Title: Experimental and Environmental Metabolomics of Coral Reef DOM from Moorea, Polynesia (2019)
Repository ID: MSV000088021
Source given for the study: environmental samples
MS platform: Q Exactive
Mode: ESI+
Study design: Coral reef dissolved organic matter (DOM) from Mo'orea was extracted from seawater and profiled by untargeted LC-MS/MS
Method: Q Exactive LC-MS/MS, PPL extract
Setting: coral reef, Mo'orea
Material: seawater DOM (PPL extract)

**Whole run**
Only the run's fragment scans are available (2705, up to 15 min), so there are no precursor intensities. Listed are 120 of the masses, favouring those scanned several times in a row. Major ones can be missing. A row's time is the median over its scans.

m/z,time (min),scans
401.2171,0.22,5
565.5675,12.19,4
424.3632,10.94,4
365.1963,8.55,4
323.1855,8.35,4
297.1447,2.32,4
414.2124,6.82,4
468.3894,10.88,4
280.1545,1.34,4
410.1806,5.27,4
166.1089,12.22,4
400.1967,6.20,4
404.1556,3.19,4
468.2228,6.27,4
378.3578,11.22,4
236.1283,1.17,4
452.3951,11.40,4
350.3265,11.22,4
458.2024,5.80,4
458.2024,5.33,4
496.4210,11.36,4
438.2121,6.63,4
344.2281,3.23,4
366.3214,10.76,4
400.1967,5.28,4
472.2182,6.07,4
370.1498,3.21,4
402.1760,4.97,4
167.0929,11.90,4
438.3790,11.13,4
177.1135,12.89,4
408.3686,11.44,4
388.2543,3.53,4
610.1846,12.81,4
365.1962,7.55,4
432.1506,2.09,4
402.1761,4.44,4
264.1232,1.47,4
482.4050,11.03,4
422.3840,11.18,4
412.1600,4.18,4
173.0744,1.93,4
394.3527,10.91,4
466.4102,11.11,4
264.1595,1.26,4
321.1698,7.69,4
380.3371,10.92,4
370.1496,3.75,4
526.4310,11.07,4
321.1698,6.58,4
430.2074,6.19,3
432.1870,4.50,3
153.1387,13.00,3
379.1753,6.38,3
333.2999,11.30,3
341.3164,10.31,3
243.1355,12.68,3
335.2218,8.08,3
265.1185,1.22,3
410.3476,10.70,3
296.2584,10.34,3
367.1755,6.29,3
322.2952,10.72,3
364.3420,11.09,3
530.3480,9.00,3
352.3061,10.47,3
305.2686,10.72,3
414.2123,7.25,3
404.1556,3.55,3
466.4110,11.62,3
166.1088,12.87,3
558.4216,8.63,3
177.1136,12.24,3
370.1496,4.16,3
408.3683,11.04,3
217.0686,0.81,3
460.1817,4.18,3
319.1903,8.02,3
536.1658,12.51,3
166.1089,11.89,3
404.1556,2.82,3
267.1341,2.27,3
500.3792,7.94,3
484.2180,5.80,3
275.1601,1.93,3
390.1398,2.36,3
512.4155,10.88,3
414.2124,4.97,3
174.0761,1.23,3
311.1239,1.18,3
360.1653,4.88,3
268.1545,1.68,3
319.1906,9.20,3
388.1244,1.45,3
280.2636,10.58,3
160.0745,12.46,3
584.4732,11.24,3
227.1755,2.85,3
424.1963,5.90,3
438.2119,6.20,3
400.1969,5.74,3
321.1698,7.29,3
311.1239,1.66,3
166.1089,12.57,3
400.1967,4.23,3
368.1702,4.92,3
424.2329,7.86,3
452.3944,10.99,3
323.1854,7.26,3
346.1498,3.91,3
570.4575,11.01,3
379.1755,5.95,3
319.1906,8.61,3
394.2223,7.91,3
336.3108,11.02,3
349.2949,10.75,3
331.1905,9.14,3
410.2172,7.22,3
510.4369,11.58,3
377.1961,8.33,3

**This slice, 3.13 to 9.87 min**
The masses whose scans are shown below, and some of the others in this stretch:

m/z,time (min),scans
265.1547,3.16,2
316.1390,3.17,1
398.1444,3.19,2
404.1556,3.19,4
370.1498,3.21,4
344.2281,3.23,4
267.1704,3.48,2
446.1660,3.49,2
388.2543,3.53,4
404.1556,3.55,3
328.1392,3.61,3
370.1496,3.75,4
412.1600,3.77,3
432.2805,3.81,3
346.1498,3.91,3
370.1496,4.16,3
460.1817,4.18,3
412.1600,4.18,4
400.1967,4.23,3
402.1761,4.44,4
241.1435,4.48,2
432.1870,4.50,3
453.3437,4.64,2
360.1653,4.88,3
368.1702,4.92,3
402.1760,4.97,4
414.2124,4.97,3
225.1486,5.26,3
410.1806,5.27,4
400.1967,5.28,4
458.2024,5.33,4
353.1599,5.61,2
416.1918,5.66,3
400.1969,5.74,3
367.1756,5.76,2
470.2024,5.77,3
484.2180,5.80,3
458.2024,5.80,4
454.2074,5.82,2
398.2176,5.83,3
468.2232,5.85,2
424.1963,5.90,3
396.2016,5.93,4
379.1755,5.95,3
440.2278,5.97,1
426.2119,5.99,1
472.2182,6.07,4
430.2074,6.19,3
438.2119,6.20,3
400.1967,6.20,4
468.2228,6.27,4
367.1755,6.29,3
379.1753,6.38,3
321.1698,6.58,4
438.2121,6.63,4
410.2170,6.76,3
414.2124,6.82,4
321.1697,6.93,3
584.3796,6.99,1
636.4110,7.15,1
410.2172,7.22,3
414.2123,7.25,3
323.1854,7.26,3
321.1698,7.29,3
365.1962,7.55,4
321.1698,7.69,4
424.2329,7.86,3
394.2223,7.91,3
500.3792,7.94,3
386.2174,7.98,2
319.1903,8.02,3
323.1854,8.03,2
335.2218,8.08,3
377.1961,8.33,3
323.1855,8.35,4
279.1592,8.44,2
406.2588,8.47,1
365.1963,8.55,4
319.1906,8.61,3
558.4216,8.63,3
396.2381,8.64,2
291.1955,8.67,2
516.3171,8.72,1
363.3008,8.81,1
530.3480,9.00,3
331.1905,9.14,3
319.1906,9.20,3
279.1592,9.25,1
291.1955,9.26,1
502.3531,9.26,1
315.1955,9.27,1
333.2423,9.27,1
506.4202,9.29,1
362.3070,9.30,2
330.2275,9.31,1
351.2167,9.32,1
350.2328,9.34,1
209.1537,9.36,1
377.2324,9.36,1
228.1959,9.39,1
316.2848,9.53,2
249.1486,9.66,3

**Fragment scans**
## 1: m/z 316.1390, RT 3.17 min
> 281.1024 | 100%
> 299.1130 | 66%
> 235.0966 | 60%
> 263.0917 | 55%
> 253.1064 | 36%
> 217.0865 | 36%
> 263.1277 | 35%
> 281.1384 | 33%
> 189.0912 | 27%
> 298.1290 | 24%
The ion is C14H22NO7+.
Assigned peaks: 189.0912 = C12H13O2+ | 217.0865 = C13H13O3+ | 235.0966 = C13H15O4+ | 253.1064 = C13H17O5+ loss of CH5NO2 | 263.0917 = C14H15O5+ loss of 2 H2O + NH3 | 281.1024 = C14H17O6+ loss of H2O + NH3 | 298.1290 = C14H20NO6+ loss of H2O | 299.1130 = C14H19O7+ loss of NH3

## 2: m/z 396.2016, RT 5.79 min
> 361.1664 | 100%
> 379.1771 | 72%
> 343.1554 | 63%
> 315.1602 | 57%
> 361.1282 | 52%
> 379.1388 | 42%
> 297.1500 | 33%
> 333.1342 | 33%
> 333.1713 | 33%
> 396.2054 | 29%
Likely formula C20H26O7 ([M+NH4]+, ion C20H30NO7+).

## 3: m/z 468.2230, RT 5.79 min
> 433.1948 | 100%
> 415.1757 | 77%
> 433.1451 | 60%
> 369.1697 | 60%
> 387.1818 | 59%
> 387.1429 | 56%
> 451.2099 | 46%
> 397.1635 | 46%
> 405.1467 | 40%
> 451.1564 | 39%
The ion is C23H34NO9+.
Assigned peaks: 369.1697 = C22H25O5+ | 415.1757 = C23H27O7+ loss of 2 H2O + NH3

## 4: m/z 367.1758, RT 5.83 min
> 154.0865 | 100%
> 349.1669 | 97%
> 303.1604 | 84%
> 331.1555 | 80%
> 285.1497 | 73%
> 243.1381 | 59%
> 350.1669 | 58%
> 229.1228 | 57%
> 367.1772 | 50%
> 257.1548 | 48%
Likely formula C19H26O7 ([M+H]+, ion C19H27O7+).
Assigned peaks: 229.1228 = C15H17O2+ | 243.1381 = C16H19O2+ | 285.1497 = C18H21O3+ | 367.1772 = C19H27O7+ precursor

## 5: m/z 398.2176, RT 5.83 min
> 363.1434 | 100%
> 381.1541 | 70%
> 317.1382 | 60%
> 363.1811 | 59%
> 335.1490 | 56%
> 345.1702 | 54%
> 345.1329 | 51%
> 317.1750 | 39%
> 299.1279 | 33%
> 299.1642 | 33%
Likely formula C20H28O7 ([M+NH4]+, ion C20H32NO7+).
Assigned peaks: 299.1279 = C18H19O4+ | 299.1642 = C19H23O3+ | 317.1382 = C18H21O5+ | 317.1750 = C19H25O4+ | 335.1490 = C18H23O6+ | 345.1702 = C20H25O5+ loss of 2 H2O + NH3 | 363.1811 = C20H27O6+ loss of H2O + NH3

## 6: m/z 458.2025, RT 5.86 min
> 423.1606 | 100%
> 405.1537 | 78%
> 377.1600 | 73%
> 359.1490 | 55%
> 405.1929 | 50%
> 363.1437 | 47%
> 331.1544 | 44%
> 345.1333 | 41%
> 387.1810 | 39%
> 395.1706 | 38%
Likely formula C21H28O10 ([M+NH4]+, ion C21H32NO10+).
Assigned peaks: 331.1544 = C19H23O5+ | 345.1333 = C19H21O6+ | 359.1490 = C20H23O6+ | 363.1437 = C19H23O7+ | 377.1600 = C20H25O7+ | 395.1706 = C20H27O8+ loss of CH5NO2 | 405.1537 = C21H25O8+ loss of 2 H2O + NH3

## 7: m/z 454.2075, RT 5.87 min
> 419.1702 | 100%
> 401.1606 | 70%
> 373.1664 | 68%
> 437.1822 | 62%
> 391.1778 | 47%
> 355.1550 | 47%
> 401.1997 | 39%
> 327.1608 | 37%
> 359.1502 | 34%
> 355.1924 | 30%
Likely formula C22H28O9 ([M+NH4]+, ion C22H32NO9+).
Assigned peaks: 355.1550 = C21H23O5+ | 359.1502 = C20H23O6+ | 401.1606 = C22H25O7+ loss of 2 H2O + NH3 | 419.1702 = C22H27O8+ loss of H2O + NH3 | 437.1822 = C22H29O9+ loss of NH3

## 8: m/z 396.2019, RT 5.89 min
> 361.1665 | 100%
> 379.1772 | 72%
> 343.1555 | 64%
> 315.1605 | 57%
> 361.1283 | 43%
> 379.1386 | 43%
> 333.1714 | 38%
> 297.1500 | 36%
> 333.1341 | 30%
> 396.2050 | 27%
Likely formula C20H26O7 ([M+NH4]+, ion C20H30NO7+).

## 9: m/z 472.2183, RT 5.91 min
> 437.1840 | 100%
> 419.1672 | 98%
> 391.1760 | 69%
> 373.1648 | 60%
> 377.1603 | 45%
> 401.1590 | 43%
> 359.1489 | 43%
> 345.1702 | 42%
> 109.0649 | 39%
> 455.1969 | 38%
Likely formula C22H30O10 ([M+NH4]+, ion C22H34NO10+).
Assigned peaks: 109.0649 = C7H9O+ | 345.1702 = C20H25O5+ | 359.1489 = C20H23O6+ | 373.1648 = C21H25O6+ | 377.1603 = C20H25O7+ | 391.1760 = C21H27O7+ | 401.1590 = C22H25O7+

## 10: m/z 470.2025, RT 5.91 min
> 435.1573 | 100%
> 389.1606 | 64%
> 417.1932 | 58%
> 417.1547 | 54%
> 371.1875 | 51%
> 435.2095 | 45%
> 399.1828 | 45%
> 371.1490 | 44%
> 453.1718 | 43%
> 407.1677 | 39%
Likely formula C22H28O10 ([M+NH4]+, ion C22H32NO10+).

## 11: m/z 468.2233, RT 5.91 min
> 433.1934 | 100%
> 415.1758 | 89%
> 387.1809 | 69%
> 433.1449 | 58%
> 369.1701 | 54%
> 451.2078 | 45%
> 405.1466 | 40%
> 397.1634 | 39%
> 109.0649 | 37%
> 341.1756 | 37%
Likely formula C23H30O9 ([M+NH4]+, ion C23H34NO9+).
Assigned peaks: 109.0649 = C7H9O+ | 341.1756 = C21H25O4+ | 369.1701 = C22H25O5+ | 387.1809 = C22H27O6+ | 415.1758 = C23H27O7+ loss of 2 H2O + NH3

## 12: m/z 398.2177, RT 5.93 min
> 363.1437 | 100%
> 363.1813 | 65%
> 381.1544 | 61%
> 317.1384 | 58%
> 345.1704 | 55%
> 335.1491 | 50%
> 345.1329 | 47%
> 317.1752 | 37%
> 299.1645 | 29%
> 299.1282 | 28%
Likely formula C20H28O7 ([M+NH4]+, ion C20H32NO7+).
Assigned peaks: 299.1282 = C18H19O4+ | 299.1645 = C19H23O3+ | 317.1384 = C18H21O5+ | 317.1752 = C19H25O4+ | 335.1491 = C18H23O6+ | 345.1704 = C20H25O5+ loss of 2 H2O + NH3 | 363.1813 = C20H27O6+ loss of H2O + NH3

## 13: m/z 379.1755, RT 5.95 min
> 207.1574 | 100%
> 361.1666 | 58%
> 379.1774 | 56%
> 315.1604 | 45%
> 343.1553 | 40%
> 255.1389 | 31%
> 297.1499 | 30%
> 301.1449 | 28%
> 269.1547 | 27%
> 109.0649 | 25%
Likely formula C20H26O7 ([M+H]+, ion C20H27O7+).
Assigned peaks: 109.0649 = C7H9O+ | 255.1389 = C17H19O2+ | 269.1547 = C18H21O2+ | 343.1553 = C20H23O5+ loss of 2 H2O | 379.1774 = C20H27O7+ precursor

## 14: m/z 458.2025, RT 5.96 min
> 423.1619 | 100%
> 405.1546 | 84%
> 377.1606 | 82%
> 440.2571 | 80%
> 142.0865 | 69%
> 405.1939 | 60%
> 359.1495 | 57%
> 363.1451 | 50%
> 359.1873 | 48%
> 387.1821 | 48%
The ion is C21H32NO10+.
Assigned peaks: 359.1495 = C20H23O6+ | 363.1451 = C19H23O7+ | 377.1606 = C20H25O7+ | 405.1546 = C21H25O8+ loss of 2 H2O + NH3

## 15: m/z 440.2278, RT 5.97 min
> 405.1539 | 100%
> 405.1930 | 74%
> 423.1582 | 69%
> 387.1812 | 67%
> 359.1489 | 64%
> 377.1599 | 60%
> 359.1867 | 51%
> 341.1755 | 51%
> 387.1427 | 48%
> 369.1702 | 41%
Likely formula C22H30O8 ([M+NH4]+, ion C22H34NO8+).
Assigned peaks: 341.1755 = C21H25O4+ | 359.1489 = C20H23O6+ | 369.1702 = C22H25O5+ | 377.1599 = C20H25O7+ | 387.1812 = C22H27O6+ loss of 2 H2O + NH3

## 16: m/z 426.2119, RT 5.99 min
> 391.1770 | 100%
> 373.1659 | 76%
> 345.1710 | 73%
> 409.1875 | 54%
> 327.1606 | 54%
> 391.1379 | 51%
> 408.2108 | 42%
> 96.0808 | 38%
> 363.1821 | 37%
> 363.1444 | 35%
The ion is C21H32NO8+.

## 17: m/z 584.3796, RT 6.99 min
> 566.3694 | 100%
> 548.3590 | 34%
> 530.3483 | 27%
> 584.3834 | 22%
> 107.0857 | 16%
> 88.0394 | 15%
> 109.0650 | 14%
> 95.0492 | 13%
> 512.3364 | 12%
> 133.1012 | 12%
Likely formula C31H53NO9 ([M+H]+, ion C31H54NO9+).
Assigned peaks: 88.0394 = C3H6NO2+ | 95.0492 = C6H7O+ | 107.0857 = C8H11+ | 109.0650 = C7H9O+ | 133.1012 = C10H13+ | 512.3364 = C31H46NO5+ | 530.3483 = C31H48NO6+ loss of 3 H2O | 548.3590 = C31H50NO7+ loss of 2 H2O | 566.3694 = C31H52NO8+ loss of H2O | 584.3834 = C31H54NO9+ precursor

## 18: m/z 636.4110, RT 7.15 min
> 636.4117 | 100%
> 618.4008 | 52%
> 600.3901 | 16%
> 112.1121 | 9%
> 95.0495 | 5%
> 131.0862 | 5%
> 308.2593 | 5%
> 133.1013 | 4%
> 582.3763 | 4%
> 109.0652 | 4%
Likely formula C35H57NO9 ([M+H]+, ion C35H58NO9+).
Assigned peaks: 95.0495 = C6H7O+ | 109.0652 = C7H9O+ | 112.1121 = C7H14N+ | 131.0862 = C10H11+ | 133.1013 = C10H13+ | 308.2593 = C19H34NO2+ | 600.3901 = C35H54NO7+ loss of 2 H2O | 618.4008 = C35H56NO8+ loss of H2O | 636.4117 = C35H58NO9+ precursor

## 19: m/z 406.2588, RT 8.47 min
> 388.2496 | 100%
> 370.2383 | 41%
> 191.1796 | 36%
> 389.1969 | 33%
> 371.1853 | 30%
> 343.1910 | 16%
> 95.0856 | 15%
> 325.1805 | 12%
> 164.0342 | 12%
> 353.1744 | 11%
Tentative composition C23H36NO5+.
Assigned peaks: 95.0856 = C7H11+ | 164.0342 = C8H6NO3+ | 191.1796 = C14H23+ | 325.1805 = C21H25O3+ | 343.1910 = C21H27O4+ | 370.2383 = C23H32NO3+ loss of 2 H2O | 388.2496 = C23H34NO4+ loss of H2O

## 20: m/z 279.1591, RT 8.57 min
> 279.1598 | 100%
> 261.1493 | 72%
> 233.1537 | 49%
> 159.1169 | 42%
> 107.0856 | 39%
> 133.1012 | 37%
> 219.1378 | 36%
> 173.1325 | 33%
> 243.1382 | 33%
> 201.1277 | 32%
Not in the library, but it fragments like Damsin (C=C1C(=O)OC2C1CCC(C)C1CCC(=O)C12C) offset by +30.0106 = +CH2O. That gives C16H22O4 ([M+H]+). Treat the relationship as a lead only.
Assigned peaks: 107.0856 = C8H11+ | 133.1012 = C10H13+ | 159.1169 = C12H15+ | 201.1277 = C14H17O+ loss of C2H6O3 | 219.1378 = C14H19O2+ loss of C2H4O2 | 233.1537 = C15H21O2+ loss of CH2O2 | 243.1382 = C16H19O2+ loss of 2 H2O | 261.1493 = C16H21O3+ loss of H2O | 279.1598 = C16H23O4+ precursor

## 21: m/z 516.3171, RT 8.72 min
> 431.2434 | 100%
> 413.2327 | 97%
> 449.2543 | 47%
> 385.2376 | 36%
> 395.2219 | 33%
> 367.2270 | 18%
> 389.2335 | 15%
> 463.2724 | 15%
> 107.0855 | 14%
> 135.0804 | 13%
Likely formula C26H42O9 ([M+NH4]+, ion C26H46NO9+).
Assigned peaks: 107.0855 = C8H11+ | 135.0804 = C9H11O+ | 367.2270 = C24H31O3+ | 385.2376 = C24H33O4+ | 389.2335 = C23H33O5+ | 413.2327 = C25H33O5+ | 431.2434 = C25H35O6+ | 449.2543 = C25H37O7+

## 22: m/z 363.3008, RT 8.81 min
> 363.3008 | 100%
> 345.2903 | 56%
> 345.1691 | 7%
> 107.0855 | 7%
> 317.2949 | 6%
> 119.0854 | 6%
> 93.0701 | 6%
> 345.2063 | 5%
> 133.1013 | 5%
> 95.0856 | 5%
Tentative composition C22H39N2O2+. This ion alone may not settle the call.
Assigned peaks: 93.0701 = C7H9+ | 95.0856 = C7H11+ | 107.0855 = C8H11+ | 119.0854 = C9H11+ | 133.1013 = C10H13+ | 317.2949 = C21H37N2+ loss of CH2O2 | 345.2903 = C22H37N2O+ loss of H2O | 363.3008 = C22H39N2O2+ precursor

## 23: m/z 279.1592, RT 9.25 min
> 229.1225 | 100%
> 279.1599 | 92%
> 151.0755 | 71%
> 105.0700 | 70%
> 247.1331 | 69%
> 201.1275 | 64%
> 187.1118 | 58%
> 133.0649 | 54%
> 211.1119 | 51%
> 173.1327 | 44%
The ion is C16H23O4+.
Assigned peaks: 105.0700 = C8H9+ | 133.0649 = C9H9O+ | 151.0755 = C9H11O2+ | 173.1327 = C13H17+ | 187.1118 = C13H15O+ loss of C3H8O3 | 201.1275 = C14H17O+ loss of C2H6O3 | 211.1119 = C15H15O+ | 229.1225 = C15H17O2+ | 247.1331 = C15H19O3+ loss of CH4O | 279.1599 = C16H23O4+ precursor

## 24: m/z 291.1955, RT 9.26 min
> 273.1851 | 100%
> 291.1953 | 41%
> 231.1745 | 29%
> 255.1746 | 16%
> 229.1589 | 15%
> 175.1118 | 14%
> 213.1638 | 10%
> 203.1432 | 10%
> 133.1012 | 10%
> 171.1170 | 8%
Likely formula C18H26O3 ([M+H]+, ion C18H27O3+).
Assigned peaks: 133.1012 = C10H13+ | 171.1170 = C13H15+ | 175.1118 = C12H15O+ | 203.1432 = C14H19O+ loss of C4H8O2 | 213.1638 = C16H21+ loss of C2H6O3 | 229.1589 = C16H21O+ loss of C2H6O2 | 231.1745 = C16H23O+ loss of C2H4O2 | 255.1746 = C18H23O+ loss of 2 H2O | 273.1851 = C18H25O2+ loss of H2O | 291.1953 = C18H27O3+ precursor

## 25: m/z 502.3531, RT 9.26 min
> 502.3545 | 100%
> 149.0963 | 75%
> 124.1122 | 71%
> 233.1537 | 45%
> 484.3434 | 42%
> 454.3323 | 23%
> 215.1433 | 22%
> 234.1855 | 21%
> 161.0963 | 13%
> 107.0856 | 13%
The ion is C30H48NO5+.
Assigned peaks: 107.0856 = C8H11+ | 124.1122 = C8H14N+ | 149.0963 = C10H13O+ | 161.0963 = C11H13O+ | 215.1433 = C15H19O+ | 233.1537 = C15H21O2+ | 234.1855 = C15H24NO+ | 454.3323 = C29H44NO3+ loss of CH4O2 | 484.3434 = C30H46NO4+ loss of H2O | 502.3545 = C30H48NO5+ precursor

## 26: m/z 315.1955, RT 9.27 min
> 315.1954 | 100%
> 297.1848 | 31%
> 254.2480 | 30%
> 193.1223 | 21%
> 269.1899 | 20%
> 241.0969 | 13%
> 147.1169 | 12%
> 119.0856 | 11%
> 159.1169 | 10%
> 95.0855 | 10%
The ion is C20H27O3+.
Assigned peaks: 95.0855 = C7H11+ | 119.0856 = C9H11+ | 147.1169 = C11H15+ | 159.1169 = C12H15+ | 193.1223 = C12H17O2+ | 269.1899 = C19H25O+ loss of CH2O2 | 297.1848 = C20H25O2+ loss of H2O | 315.1954 = C20H27O3+ precursor

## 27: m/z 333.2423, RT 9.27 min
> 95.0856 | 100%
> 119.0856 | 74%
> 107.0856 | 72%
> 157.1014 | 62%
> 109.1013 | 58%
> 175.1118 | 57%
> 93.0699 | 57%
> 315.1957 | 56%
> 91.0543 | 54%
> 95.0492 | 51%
The ion is C21H33O3+.
Assigned peaks: 91.0543 = C7H7+ | 93.0699 = C7H9+ | 95.0492 = C6H7O+ | 95.0856 = C7H11+ | 107.0856 = C8H11+ | 109.1013 = C8H13+ | 119.0856 = C9H11+ | 157.1014 = C12H13+ | 175.1118 = C12H15O+

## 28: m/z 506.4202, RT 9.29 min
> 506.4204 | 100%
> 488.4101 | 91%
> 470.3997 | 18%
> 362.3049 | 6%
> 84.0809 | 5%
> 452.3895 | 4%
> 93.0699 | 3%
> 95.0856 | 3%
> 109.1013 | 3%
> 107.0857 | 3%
The ion is C31H56NO4+.
Assigned peaks: 84.0809 = C5H10N+ | 362.3049 = C23H40NO2+ | 452.3895 = C31H50NO+ loss of 3 H2O | 470.3997 = C31H52NO2+ loss of 2 H2O | 488.4101 = C31H54NO3+ loss of H2O | 506.4204 = C31H56NO4+ precursor

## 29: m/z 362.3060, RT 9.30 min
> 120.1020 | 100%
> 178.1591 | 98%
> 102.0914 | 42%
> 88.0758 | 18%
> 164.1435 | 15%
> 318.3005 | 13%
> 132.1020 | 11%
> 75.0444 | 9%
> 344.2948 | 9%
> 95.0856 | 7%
Level 4: C23H40NO2+.
Assigned peaks: 75.0444 = C3H7O2+ | 88.0758 = C4H10NO+ | 95.0856 = C7H11+ | 102.0914 = C5H12NO+ | 120.1020 = C5H14NO2+ | 132.1020 = C6H14NO2+ | 164.1435 = C11H18N+ | 178.1591 = C12H20N+ | 344.2948 = C23H38NO+ loss of H2O

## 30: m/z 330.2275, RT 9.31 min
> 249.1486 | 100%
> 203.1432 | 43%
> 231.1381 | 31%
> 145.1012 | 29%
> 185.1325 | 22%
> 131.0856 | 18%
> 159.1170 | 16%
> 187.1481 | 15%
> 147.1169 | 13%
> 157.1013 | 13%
The ion is C17H32NO5+.
Assigned peaks: 131.0856 = C10H11+ | 145.1012 = C11H13+ | 147.1169 = C11H15+ | 157.1013 = C12H13+ | 159.1170 = C12H15+ | 185.1325 = C14H17+ | 187.1481 = C14H19+ | 203.1432 = C14H19O+ | 231.1381 = C15H19O2+ | 249.1486 = C15H21O3+

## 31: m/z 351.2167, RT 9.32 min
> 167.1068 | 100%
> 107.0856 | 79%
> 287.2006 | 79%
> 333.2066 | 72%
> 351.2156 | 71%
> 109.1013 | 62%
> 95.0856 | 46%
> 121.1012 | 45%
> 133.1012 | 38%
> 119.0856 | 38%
Likely formula C20H30O5 ([M+H]+, ion C20H31O5+).
Assigned peaks: 95.0856 = C7H11+ | 107.0856 = C8H11+ | 109.1013 = C8H13+ | 119.0856 = C9H11+ | 121.1012 = C9H13+ | 133.1012 = C10H13+ | 167.1068 = C10H15O2+ | 287.2006 = C19H27O2+ loss of CH2O2 + H2O | 333.2066 = C20H29O4+ loss of H2O | 351.2156 = C20H31O5+ precursor

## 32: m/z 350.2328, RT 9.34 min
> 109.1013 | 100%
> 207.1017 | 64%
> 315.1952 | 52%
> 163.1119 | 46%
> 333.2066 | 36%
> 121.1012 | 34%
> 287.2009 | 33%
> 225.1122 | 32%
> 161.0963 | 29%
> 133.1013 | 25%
Likely formula C20H28O4 ([M+NH4]+, ion C20H32NO4+).
Assigned peaks: 109.1013 = C8H13+ | 121.1012 = C9H13+ | 133.1013 = C10H13+ | 161.0963 = C11H13O+ | 163.1119 = C11H15O+ | 207.1017 = C12H15O3+ | 225.1122 = C12H17O4+ | 287.2009 = C19H27O2+ loss of CH5NO2 | 315.1952 = C20H27O3+ loss of H2O + NH3 | 333.2066 = C20H29O4+ loss of NH3

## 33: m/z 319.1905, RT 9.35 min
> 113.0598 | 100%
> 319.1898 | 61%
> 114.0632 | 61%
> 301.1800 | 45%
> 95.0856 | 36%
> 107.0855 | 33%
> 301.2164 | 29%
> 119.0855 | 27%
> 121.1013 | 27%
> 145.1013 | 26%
The ion is C19H27O4+.
Assigned peaks: 95.0856 = C7H11+ | 107.0855 = C8H11+ | 113.0598 = C6H9O2+ | 119.0855 = C9H11+ | 121.1013 = C9H13+ | 145.1013 = C11H13+ | 301.1800 = C19H25O3+ loss of H2O | 319.1898 = C19H27O4+ precursor

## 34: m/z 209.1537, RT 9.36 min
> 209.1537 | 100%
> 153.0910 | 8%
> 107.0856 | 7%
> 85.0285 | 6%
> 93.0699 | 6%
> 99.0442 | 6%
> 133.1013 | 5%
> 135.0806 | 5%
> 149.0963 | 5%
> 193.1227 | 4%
The ion is C13H21O2+.
Assigned peaks: 85.0285 = C4H5O2+ | 93.0699 = C7H9+ | 99.0442 = C5H7O2+ | 107.0856 = C8H11+ | 133.1013 = C10H13+ loss of C3H8O2 | 135.0806 = C9H11O+ loss of C4H10O | 149.0963 = C10H13O+ loss of C3H8O | 153.0910 = C9H13O2+ loss of C4H8 | 193.1227 = C12H17O2+ loss of CH4 | 209.1537 = C13H21O2+ precursor

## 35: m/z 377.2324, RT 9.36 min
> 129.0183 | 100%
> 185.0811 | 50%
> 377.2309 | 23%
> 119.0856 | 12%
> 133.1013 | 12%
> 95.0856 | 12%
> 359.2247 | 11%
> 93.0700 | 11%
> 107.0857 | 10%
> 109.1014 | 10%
The ion is C22H33O5+.
Assigned peaks: 93.0700 = C7H9+ | 95.0856 = C7H11+ | 107.0857 = C8H11+ | 109.1014 = C8H13+ | 119.0856 = C9H11+ | 129.0183 = C5H5O4+ | 133.1013 = C10H13+ | 185.0811 = C9H13O4+ | 377.2309 = C22H33O5+ precursor

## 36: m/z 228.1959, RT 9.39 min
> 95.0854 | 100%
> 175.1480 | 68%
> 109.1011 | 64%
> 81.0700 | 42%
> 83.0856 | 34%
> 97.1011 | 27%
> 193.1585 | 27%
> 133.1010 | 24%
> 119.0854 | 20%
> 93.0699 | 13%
The ion is C13H26NO2+.
Assigned peaks: 81.0700 = C6H9+ | 83.0856 = C6H11+ | 93.0699 = C7H9+ | 95.0854 = C7H11+ | 97.1011 = C7H13+ | 109.1011 = C8H13+ | 119.0854 = C9H11+ | 133.1010 = C10H13+ | 175.1480 = C13H19+ loss of 2 H2O + NH3 | 193.1585 = C13H21O+ loss of H2O + NH3

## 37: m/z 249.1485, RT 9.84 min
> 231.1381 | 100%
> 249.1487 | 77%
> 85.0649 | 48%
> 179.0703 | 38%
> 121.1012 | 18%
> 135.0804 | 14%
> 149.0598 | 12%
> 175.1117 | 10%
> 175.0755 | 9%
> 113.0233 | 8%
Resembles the [M+H-H2O]+ spectrum of 9a-hydroxy-3,4a,5-trimethyl-5,6,7,8,8a,9-hexahydro-4H-benzo[f][1]benzofuran-2-one (CC1=C2CC3(C)C(C)CCCC3CC2(O)OC1=O, m/z 233.1536); the precursor differs by +O. That gives C15H21O3+. The link is tentative.
Assigned peaks: 85.0649 = C5H9O+ | 121.1012 = C9H13+ | 135.0804 = C9H11O+ | 149.0598 = C9H9O2+ | 175.0755 = C11H11O2+ loss of C4H10O | 175.1117 = C12H15O+ loss of C3H6O2 | 179.0703 = C10H11O3+ loss of C5H10 | 231.1381 = C15H19O2+ loss of H2O | 249.1487 = C15H21O3+ precursor

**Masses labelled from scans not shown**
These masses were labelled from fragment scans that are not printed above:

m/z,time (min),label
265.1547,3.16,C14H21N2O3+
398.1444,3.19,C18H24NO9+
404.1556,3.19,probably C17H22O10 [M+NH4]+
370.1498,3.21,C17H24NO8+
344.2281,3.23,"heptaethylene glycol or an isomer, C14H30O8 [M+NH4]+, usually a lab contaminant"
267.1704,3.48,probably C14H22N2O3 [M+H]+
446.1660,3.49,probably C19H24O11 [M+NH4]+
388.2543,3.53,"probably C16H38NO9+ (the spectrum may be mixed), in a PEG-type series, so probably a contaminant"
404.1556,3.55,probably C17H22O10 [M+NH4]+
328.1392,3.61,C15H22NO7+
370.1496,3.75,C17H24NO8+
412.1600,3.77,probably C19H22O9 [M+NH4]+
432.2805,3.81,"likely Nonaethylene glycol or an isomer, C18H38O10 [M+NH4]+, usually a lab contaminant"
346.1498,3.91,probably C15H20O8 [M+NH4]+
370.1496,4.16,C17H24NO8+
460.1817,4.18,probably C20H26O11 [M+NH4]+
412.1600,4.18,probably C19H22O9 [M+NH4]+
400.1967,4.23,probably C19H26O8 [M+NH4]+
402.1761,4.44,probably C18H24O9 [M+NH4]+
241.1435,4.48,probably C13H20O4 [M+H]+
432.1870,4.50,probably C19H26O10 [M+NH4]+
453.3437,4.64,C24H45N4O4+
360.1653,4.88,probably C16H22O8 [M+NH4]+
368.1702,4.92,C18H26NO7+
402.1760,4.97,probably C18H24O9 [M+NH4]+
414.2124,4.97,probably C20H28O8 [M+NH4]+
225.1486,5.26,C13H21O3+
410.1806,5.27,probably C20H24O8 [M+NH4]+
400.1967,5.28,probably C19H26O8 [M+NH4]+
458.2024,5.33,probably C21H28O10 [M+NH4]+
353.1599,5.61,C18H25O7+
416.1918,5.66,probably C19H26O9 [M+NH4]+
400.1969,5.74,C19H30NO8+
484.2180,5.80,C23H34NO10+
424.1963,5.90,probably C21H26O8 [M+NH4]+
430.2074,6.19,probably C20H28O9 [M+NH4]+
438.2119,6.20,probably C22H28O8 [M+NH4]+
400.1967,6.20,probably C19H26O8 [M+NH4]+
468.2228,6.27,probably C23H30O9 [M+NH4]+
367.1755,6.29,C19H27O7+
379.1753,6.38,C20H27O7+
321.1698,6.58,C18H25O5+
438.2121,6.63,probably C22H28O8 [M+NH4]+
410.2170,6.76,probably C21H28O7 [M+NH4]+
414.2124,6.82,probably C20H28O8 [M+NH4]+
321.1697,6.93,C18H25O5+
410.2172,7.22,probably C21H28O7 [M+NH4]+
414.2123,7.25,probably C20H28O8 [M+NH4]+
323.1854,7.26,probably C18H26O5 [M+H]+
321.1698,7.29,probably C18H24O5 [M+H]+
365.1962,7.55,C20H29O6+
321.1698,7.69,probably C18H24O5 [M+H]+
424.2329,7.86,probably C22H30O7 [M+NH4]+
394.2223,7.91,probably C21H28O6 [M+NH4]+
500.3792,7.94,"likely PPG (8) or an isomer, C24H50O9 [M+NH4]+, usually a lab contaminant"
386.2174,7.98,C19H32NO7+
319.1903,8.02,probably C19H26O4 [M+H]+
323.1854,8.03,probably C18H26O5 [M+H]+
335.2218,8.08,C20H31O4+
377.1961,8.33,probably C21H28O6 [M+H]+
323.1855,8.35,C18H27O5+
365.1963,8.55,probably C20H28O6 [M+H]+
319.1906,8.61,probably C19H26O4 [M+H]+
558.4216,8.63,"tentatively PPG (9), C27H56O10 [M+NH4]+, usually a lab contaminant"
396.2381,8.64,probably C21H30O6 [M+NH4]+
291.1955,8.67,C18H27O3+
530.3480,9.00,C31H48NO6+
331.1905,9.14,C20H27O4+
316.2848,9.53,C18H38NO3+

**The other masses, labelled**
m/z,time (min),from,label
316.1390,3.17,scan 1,C14H22NO7+
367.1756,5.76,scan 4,probably C19H26O7 [M+H]+
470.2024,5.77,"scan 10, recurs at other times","probably C22H28O10 [M+NH4]+ (perhaps background, or a peak's tail)"
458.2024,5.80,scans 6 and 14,probably C21H28O10 [M+NH4]+
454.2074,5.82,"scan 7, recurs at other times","probably C22H28O9 [M+NH4]+ (perhaps background, or a peak's tail)"
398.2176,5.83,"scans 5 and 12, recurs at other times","probably C20H28O7 [M+NH4]+ (perhaps background, or a peak's tail)"
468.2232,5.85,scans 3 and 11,probably C23H30O9 [M+NH4]+
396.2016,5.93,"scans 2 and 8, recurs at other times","probably C20H26O7 [M+NH4]+ (perhaps background, or a peak's tail)"
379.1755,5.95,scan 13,probably C20H26O7 [M+H]+
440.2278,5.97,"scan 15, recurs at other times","probably C22H30O8 [M+NH4]+ (perhaps background, or a peak's tail)"
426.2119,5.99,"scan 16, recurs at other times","probably C21H32NO8+ (perhaps background, or a peak's tail)"
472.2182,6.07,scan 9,probably C22H30O10 [M+NH4]+
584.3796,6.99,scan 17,probably C31H53NO9 [M+H]+
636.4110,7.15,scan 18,probably C35H57NO9 [M+H]+
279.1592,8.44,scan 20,probably C16H22O4 [M+H]+
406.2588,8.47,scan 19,tentatively C23H36NO5+
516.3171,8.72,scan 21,probably C26H42O9 [M+NH4]+
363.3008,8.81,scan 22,tentatively C22H39N2O2+
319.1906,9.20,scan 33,C19H27O4+
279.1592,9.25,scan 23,C16H23O4+
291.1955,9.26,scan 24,probably C18H26O3 [M+H]+
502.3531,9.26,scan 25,C30H48NO5+
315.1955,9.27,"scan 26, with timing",probably [M+H-H2O]+ of the molecule that gives 350.2328 (C20H28O4)
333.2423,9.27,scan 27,C21H33O3+
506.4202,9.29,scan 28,C31H56NO4+
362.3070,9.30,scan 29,C23H40NO2+
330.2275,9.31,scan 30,C17H32NO5+
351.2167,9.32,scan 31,probably C20H30O5 [M+H]+
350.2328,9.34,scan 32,probably C20H28O4 [M+NH4]+
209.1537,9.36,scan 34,C13H21O2+
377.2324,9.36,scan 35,C22H33O5+
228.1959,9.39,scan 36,C13H26NO2+
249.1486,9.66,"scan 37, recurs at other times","C15H21O3+ (perhaps background, or a peak's tail)"

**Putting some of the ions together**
- At 9.34 min, 2 masses probably come from one molecule, C20H28O4: 350.2328 [M+NH4]+ and 315.1955 [M+H-H2O]+.